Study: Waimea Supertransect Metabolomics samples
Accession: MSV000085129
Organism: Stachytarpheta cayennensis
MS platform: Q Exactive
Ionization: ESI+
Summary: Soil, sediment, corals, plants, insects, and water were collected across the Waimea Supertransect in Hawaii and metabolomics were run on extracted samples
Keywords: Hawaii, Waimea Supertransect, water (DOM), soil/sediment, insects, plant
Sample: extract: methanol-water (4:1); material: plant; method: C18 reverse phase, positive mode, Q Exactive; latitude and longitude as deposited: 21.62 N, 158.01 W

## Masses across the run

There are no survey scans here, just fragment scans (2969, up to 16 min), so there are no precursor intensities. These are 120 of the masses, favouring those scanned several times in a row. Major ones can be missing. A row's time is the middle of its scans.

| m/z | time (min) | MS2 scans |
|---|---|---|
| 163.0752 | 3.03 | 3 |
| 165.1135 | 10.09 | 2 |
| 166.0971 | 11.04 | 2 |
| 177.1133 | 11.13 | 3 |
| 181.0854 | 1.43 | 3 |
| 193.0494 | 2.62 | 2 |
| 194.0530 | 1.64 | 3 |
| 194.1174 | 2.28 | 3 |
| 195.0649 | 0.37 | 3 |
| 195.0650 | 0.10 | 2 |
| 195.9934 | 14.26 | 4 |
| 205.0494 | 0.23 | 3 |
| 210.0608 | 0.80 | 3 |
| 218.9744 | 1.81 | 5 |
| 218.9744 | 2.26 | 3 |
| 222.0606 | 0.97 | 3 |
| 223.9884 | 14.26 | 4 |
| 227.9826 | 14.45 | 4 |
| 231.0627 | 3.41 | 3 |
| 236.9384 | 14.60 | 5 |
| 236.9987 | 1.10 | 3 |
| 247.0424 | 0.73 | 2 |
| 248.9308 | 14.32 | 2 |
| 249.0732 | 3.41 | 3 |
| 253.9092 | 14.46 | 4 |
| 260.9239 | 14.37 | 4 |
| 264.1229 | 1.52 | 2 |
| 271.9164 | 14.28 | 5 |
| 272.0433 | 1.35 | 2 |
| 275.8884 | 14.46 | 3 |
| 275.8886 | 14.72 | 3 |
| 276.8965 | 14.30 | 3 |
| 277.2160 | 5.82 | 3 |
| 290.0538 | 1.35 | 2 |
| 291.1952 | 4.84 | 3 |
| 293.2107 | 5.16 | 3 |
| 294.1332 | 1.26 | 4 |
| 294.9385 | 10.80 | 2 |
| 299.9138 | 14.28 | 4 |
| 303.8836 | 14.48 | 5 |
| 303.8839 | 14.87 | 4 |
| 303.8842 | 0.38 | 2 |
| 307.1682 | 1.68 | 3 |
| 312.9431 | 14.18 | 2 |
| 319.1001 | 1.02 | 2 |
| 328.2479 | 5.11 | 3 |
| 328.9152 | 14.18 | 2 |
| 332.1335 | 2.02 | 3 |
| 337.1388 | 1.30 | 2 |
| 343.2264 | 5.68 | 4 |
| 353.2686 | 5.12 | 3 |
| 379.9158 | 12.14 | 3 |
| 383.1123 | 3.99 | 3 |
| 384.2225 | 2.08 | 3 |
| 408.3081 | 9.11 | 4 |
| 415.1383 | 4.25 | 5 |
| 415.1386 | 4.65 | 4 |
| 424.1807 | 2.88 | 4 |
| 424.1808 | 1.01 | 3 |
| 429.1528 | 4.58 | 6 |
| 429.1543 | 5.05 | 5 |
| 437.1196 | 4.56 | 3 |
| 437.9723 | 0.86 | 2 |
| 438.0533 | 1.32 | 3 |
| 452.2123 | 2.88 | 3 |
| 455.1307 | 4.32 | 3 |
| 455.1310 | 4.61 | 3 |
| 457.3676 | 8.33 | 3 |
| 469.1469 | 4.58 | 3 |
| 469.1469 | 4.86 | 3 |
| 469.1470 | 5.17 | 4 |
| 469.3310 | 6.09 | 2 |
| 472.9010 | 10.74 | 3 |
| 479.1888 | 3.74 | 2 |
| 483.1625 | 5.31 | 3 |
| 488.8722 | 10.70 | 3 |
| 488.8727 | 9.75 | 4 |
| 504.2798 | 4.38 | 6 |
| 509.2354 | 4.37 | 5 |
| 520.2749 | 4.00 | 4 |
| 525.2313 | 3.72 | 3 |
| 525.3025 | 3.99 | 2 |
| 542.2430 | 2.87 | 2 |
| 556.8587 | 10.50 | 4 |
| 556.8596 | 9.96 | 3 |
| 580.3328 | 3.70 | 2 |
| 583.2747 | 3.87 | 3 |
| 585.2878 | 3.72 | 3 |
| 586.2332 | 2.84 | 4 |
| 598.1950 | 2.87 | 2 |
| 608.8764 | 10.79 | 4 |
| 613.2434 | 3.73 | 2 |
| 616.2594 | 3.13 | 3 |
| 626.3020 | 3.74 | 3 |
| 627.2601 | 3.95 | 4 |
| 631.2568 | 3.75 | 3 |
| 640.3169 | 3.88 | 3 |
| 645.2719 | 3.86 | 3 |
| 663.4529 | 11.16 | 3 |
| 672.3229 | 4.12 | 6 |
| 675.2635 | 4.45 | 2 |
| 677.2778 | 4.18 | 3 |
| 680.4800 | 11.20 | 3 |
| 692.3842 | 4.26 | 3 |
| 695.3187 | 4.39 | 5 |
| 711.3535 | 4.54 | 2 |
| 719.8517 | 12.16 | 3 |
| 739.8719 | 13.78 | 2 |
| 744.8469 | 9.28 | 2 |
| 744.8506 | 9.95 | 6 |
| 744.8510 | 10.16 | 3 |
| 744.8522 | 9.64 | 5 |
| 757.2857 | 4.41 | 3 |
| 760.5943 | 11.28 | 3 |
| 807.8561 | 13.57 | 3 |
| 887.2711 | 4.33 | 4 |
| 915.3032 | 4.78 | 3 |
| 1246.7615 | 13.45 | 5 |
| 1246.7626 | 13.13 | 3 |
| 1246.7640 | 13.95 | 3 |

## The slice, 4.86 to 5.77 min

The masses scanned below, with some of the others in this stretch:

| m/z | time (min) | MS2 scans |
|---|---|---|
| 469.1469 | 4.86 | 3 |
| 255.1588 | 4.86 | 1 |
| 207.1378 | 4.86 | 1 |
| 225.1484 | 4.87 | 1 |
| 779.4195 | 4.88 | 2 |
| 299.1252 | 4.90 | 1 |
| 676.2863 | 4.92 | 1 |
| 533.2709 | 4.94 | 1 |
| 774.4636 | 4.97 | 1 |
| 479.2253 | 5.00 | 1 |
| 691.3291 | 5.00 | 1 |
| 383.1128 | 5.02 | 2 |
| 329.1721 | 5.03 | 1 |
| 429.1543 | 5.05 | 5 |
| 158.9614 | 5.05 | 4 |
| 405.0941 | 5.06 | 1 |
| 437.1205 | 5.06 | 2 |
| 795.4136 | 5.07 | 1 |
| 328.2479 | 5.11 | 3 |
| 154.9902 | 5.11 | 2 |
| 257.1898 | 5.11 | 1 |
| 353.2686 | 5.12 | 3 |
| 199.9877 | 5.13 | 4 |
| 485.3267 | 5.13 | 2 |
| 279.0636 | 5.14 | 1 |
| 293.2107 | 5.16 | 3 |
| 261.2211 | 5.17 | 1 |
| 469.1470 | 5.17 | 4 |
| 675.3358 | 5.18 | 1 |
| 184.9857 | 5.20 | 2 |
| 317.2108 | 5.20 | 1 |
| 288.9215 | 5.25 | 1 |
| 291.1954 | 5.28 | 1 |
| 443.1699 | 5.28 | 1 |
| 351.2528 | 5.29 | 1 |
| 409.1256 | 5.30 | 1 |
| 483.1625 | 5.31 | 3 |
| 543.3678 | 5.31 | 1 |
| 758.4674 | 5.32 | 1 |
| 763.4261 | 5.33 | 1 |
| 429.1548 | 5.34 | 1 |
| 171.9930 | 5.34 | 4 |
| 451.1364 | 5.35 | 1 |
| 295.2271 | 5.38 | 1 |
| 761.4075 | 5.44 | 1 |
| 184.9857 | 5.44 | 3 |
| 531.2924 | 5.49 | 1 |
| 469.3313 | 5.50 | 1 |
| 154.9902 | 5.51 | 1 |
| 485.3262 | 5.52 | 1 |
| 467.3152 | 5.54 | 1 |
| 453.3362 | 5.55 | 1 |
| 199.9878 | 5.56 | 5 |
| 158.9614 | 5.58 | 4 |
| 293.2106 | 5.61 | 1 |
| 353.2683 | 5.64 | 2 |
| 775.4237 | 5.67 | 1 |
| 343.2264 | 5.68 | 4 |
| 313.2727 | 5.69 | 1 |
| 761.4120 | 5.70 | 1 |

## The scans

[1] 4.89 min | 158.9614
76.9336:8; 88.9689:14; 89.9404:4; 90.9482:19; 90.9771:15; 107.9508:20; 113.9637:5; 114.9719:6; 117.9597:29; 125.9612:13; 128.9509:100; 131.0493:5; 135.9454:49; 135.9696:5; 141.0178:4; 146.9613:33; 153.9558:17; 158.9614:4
Reads as salt cluster ion. (p = 0.80)

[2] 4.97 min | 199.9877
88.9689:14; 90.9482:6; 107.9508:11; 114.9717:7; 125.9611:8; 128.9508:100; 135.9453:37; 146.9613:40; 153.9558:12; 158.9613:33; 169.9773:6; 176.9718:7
Reads as inorganic or metal-containing ion. (p = 0.80)

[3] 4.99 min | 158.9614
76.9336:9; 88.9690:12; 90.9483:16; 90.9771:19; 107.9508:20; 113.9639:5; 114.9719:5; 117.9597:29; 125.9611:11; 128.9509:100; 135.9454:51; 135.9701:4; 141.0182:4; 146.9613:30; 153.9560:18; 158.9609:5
Reads as salt cluster ion. (p = 0.80)

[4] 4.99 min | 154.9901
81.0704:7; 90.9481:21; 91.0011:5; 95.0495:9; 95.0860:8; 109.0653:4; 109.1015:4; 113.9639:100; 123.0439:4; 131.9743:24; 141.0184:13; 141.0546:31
Probably not a sample metabolite as such: iron adduct ion, FeC4H7N2O+. (p = 0.86)

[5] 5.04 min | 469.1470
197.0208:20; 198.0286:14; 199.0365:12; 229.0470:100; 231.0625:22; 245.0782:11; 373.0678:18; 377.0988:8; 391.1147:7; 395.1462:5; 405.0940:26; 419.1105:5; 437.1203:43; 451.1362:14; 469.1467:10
Mass differences fit H2O to 451.1362. Formula candidates: C23H26NaO9+ 0.77. The first would be C23H26O9 as [M+Na]+. Under C23H26NaO9+: peaks explained: 451.1362 C23H24NaO8+, 437.1203 C22H22NaO8+, 395.1462 C21H24NaO6+, 391.1147 C21H20NaO6+, 377.0988 C20H18NaO6+, 245.0782 C12H14NaO4+, 231.0625 C11H12NaO4+, 229.0470 C11H10NaO4+, 199.0365 C10H8NaO3+, 197.0208 C10H6NaO3+.

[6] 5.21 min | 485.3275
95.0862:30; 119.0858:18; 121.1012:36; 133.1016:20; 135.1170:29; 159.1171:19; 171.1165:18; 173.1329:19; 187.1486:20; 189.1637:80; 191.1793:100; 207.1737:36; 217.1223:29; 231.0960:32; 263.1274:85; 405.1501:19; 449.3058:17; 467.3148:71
Likely formula C30H44O5 ([M+H]+, ion C30H45O5+). (p = 0.70).
Peak formulas, by exact mass: 467.3148 C30H43O4+ (loss of H2O); 449.3058 C30H41O3+ (loss of 2 H2O); 263.1274 C15H19O4+; 217.1223 C14H17O2+; 207.1737 C14H23O+; 191.1793 C14H23+; 189.1637 C14H21+; 187.1486 C14H19+; 173.1329 C13H17+; 171.1165 C13H15+; 159.1171 C12H15+; 135.1170 C10H15+; 133.1016 C10H13+; 121.1012 C9H13+; 119.0858 C9H11+; 95.0862 C7H11+

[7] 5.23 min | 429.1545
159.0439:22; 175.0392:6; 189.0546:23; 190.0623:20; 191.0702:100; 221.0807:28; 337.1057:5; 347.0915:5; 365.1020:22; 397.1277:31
Likely formula C23H24O8 ([M+H]+, ion C23H25O8+). (p = 0.88).
Peak formulas, by exact mass: 397.1277 C22H21O7+ (loss of CH4O); 365.1020 C21H17O6+; 347.0915 C21H15O5+; 221.0807 C12H13O4+; 191.0702 C11H11O3+; 190.0623 C11H10O3+•; 189.0546 C11H9O3+; 175.0392 C10H7O3+; 159.0439 C10H7O2+
Possible structures for C23H24O8 [M+H]+ (probability): COC(=O)C=Cc1ccc(OCOc2ccc(C=CC(=O)OC)cc2OC)c(OC)c1, p=0.18; COC(=O)C=Cc1cc(OC)c2c(c1)C(C(=O)OC)C(c1ccc(OC)c(OC)c1)O2, p=0.07; none of these, p=0.75

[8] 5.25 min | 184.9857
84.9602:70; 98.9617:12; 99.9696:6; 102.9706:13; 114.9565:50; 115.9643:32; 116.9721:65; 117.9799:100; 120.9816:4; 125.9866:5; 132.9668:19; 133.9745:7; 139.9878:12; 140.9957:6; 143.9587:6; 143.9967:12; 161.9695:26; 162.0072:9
Reads as inorganic or metal-containing ion. (p = 0.80)

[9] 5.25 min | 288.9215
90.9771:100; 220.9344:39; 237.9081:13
Reads as inorganic or metal-containing ion. (p = 0.80)

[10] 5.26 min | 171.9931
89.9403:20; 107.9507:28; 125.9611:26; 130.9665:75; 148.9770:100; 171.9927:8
Reads as inorganic or metal-containing ion. (p = 0.80)

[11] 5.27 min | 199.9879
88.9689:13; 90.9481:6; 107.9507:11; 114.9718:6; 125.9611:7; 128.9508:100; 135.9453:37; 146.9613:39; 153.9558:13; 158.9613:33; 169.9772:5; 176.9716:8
Reads as inorganic or metal-containing ion. (p = 0.80)

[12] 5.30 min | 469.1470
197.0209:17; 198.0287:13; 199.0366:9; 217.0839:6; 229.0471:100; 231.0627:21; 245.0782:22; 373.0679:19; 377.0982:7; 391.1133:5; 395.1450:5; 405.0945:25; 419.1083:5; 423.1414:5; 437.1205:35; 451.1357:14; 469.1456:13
Tentative composition C23H26NaO9+. This ion alone may not settle the call. (p = 0.79).
Peak formulas, by exact mass: 469.1456 precursor; 451.1357 C23H24NaO8+ (loss of H2O); 437.1205 C22H22NaO8+ (loss of CH4O); 423.1414 C22H24NaO7+ (loss of CH2O2); 245.0782 C12H14NaO4+; 231.0627 C11H12NaO4+; 229.0471 C11H10NaO4+; 217.0839 C11H14NaO3+; 199.0366 C10H8NaO3+; 198.0287 C10H7NaO3+•; 197.0209 C10H6NaO3+

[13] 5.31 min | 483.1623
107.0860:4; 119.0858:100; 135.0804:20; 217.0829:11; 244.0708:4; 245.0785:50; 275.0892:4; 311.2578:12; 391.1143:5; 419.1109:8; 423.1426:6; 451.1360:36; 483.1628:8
Likely formula C24H28O9 ([M+Na]+, ion C24H28NaO9+). (p = 0.84).
Peak formulas, by exact mass: 483.1628 precursor; 451.1360 C23H24NaO8+ (loss of CH4O); 423.1426 C22H24NaO7+ (loss of C2H4O2); 275.0892 C13H16NaO5+; 245.0785 C12H14NaO4+; 217.0829 C11H14NaO3+; 135.0804 C9H11O+; 119.0858 C9H11+; 107.0860 C8H11+
Possible structures for C24H28O9 [M+Na]+ (probability): COC(=O)C=CC1=CC2C(=O)C(OC)(OC)C1C(C(=O)OC)C2c1ccc(OC)c(OC)c1, p=0.44; CC=CC1=CC2(OC)C(=O)C(OC)(OC)C1C(C(=O)OC)C2c1cc(OC)c2c(c1)OCO2 (in silico), p=0.03; none of these, p=0.53

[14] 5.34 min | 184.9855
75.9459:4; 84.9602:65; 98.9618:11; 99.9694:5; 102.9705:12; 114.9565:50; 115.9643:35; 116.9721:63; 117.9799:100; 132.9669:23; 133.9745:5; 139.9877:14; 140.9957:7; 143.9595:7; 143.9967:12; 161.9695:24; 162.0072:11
Reads as inorganic or metal-containing ion. (p = 0.80)

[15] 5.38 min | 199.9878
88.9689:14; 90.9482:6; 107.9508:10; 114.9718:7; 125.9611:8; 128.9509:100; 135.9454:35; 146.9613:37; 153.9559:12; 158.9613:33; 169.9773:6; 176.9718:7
Reads as inorganic or metal-containing ion. (p = 0.80)

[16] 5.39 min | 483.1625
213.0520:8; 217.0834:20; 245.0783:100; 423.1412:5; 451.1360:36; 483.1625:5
Tentative composition C24H28NaO9+. (p = 0.62).
Peak formulas, by exact mass: 483.1625 precursor; 451.1360 C23H24NaO8+ (loss of CH4O); 423.1412 C22H24NaO7+ (loss of C2H4O2); 245.0783 C12H14NaO4+; 217.0834 C11H14NaO3+; 213.0520 C11H10NaO3+
Possible structures for C24H28O9 [M+Na]+ (probability): COC(=O)C=CC1=CC2C(=O)C(OC)(OC)C1C(C(=O)OC)C2c1ccc(OC)c(OC)c1, p=0.36; none of these, p=0.64

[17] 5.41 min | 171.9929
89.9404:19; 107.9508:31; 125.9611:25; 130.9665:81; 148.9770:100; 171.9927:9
Reads as inorganic or metal-containing ion. (p = 0.80)

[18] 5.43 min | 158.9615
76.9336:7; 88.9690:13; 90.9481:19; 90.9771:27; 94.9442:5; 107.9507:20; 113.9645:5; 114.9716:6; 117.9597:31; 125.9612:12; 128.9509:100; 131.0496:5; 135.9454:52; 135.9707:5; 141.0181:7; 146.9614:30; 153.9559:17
Reads as salt cluster ion. (p = 0.80)

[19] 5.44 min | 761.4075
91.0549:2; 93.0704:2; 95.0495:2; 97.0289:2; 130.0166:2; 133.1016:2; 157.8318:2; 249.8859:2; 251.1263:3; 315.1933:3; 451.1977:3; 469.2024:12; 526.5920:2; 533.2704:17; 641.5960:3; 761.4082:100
Tentative composition C39H62NaO13+.

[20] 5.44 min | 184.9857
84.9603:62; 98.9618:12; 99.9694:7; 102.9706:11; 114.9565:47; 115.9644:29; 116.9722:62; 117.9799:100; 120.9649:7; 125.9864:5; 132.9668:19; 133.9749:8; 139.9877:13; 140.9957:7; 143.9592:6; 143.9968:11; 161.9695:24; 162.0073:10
Reads as inorganic or metal-containing ion. (p = 0.80)

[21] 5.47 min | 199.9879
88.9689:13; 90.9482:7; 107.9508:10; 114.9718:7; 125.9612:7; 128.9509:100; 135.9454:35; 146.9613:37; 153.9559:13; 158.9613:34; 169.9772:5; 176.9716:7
Reads as inorganic or metal-containing ion. (p = 0.80)

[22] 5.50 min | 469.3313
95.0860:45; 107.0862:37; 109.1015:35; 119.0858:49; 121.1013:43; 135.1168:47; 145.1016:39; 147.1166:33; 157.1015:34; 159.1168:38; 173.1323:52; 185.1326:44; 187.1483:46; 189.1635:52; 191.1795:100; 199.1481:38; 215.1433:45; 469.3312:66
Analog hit: Machaerogenin | CC1(CO)CC2C3=CCC4C5(C)CCC(O)C(C)(C)C5CCC4(C)C3(C)CCC23CC1OC3=O | [M+H]+ | delta -2.0157 | -H2. Ion C30H45O4+, neutral C30H44O4. Suggests two fewer hydrogens (one more ring or double bond). Treat the relationship as a lead only.
Peak formulas, by exact mass: 469.3312 precursor; 215.1433 C15H19O+; 199.1481 C15H19+; 191.1795 C14H23+; 189.1635 C14H21+; 187.1483 C14H19+; 185.1326 C14H17+; 173.1323 C13H17+; 159.1168 C12H15+; 157.1015 C12H13+; 147.1166 C11H15+; 145.1016 C11H13+; 135.1168 C10H15+; 121.1013 C9H13+; 119.0858 C9H11+; 109.1015 C8H13+; 107.0862 C8H11+; 95.0860 C7H11+

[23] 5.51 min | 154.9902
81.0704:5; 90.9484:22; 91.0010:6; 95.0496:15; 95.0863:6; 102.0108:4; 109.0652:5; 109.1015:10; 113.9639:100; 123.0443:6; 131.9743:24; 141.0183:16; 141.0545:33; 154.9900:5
Probably not a sample metabolite as such: iron adduct ion, FeC4H7N2O+. (p = 0.86)

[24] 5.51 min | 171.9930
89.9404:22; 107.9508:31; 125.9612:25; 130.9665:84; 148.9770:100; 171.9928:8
Reads as inorganic or metal-containing ion. (p = 0.80)

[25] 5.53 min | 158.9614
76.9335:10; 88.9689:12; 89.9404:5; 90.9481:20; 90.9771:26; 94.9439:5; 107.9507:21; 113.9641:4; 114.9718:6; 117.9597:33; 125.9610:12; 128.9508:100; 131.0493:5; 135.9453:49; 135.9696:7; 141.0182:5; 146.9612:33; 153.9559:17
Reads as salt cluster ion. (p = 0.80)

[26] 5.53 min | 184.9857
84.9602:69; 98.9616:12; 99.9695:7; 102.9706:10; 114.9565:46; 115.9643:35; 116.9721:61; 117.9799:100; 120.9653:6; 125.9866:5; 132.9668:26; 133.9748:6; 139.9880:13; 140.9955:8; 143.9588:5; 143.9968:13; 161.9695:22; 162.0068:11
Reads as inorganic or metal-containing ion. (p = 0.80)

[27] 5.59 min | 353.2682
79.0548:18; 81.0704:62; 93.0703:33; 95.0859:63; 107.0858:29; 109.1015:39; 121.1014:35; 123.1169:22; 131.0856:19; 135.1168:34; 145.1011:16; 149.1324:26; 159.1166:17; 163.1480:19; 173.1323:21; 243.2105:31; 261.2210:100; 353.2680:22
Ion formula C21H37O4+; adduct and structure open. (p = 1.00). Class: Fatty Acyls.
Peak formulas, by exact mass: 353.2680 precursor; 261.2210 C18H29O+ (loss of C3H8O3); 243.2105 C18H27+; 173.1323 C13H17+; 163.1480 C12H19+; 159.1166 C12H15+; 149.1324 C11H17+; 145.1011 C11H13+; 135.1168 C10H15+; 131.0856 C10H11+; 123.1169 C9H15+; 121.1014 C9H13+; 109.1015 C8H13+; 107.0858 C8H11+; 95.0859 C7H11+; 93.0703 C7H9+; 81.0704 C6H9+; 79.0548 C6H7+

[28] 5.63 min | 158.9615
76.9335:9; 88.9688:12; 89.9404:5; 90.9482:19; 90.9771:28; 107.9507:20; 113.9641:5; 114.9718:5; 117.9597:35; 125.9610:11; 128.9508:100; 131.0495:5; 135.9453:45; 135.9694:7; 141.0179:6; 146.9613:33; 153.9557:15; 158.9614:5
Reads as salt cluster ion. (p = 0.80)

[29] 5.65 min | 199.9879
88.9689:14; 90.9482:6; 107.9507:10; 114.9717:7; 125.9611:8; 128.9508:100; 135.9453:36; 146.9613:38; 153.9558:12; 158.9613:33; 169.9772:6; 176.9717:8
Reads as inorganic or metal-containing ion. (p = 0.80)

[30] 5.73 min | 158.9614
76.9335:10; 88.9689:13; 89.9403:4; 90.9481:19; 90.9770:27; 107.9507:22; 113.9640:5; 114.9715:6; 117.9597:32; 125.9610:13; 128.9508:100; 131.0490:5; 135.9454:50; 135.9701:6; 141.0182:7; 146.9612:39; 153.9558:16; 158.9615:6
Reads as salt cluster ion. (p = 0.80)

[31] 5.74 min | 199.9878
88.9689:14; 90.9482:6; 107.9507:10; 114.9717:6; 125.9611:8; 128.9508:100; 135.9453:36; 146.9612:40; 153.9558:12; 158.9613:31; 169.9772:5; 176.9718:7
Reads as inorganic or metal-containing ion. (p = 0.80)

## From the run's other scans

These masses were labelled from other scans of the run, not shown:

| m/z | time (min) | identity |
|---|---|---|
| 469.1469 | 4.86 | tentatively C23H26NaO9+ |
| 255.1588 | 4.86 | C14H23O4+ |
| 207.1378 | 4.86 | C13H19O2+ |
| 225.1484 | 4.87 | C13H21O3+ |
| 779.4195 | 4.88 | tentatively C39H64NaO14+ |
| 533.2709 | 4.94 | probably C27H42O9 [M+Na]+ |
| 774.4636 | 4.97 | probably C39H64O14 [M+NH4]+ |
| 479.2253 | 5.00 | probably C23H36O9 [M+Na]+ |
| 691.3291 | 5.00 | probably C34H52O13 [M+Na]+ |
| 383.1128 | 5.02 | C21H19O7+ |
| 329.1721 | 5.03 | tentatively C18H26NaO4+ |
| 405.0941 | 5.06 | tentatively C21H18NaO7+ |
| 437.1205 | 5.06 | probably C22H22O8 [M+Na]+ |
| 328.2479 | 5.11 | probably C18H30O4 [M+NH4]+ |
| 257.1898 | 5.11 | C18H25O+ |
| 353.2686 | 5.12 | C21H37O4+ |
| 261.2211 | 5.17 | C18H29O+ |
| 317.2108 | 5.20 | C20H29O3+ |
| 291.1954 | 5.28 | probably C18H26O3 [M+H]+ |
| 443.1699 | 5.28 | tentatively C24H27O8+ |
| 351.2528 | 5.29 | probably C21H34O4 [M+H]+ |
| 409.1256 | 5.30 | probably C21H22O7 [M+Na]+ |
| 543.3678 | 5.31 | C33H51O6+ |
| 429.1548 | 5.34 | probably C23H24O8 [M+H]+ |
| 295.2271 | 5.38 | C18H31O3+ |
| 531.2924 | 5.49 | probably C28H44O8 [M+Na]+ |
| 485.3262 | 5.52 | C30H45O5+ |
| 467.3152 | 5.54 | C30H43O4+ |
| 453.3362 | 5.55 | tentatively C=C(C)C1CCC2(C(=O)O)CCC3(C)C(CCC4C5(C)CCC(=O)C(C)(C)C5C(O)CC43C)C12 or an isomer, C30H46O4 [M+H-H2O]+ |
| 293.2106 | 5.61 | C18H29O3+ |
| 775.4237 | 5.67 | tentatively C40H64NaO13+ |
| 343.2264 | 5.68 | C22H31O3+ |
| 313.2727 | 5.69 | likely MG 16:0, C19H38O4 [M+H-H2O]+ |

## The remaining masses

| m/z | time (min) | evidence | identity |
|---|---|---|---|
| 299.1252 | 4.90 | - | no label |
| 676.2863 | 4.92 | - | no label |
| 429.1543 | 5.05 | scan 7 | probably C23H24O8 [M+H]+ |
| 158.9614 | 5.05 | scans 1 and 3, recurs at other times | probably a salt cluster ion (perhaps background, or a peak's tail) |
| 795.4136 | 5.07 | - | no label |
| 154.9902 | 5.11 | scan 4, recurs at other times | probably an iron adduct ion (perhaps background, or a peak's tail) |
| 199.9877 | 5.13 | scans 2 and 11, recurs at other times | probably an inorganic or metal-containing ion (perhaps background, or a peak's tail) |
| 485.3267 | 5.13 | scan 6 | probably C30H44O5 [M+H]+ |
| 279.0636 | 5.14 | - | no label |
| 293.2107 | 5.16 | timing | probably [M+H-H2O]+ of the molecule that gives 328.2479 (C18H30O4) |
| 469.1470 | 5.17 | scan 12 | tentatively C23H26NaO9+ |
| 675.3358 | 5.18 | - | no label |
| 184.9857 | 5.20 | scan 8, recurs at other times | probably an inorganic or metal-containing ion (perhaps background, or a peak's tail) |
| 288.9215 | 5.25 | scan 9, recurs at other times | probably an inorganic or metal-containing ion (perhaps background, or a peak's tail) |
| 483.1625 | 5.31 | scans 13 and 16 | probably C24H28O9 [M+Na]+ |
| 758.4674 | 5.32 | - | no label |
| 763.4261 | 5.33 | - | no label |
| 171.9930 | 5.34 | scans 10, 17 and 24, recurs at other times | probably an inorganic or metal-containing ion (perhaps background, or a peak's tail) |
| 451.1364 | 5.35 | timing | probably [M+Na]+ of the molecule that gives 429.1548 (C23H24O8) |
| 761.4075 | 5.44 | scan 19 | tentatively C39H62NaO13+ |
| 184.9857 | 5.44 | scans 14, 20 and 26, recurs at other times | probably an inorganic or metal-containing ion (perhaps background, or a peak's tail) |
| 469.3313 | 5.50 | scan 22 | probably C30H44O4 [M+H]+ |
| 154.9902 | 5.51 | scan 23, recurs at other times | probably an iron adduct ion (perhaps background, or a peak's tail) |
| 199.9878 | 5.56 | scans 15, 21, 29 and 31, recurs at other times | probably an inorganic or metal-containing ion (perhaps background, or a peak's tail) |
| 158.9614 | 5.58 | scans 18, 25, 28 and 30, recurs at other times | probably a salt cluster ion (perhaps background, or a peak's tail) |
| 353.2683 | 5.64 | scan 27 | C21H37O4+ |
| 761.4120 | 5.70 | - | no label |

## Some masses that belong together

- At 5.11 min, 2 masses probably come from one molecule, C18H30O4: 328.2479 [M+NH4]+ and 293.2107 [M+H-H2O]+.
- At 5.34 min, 2 masses probably come from one molecule, C23H24O8: 429.1548 [M+H]+ and 451.1364 [M+Na]+.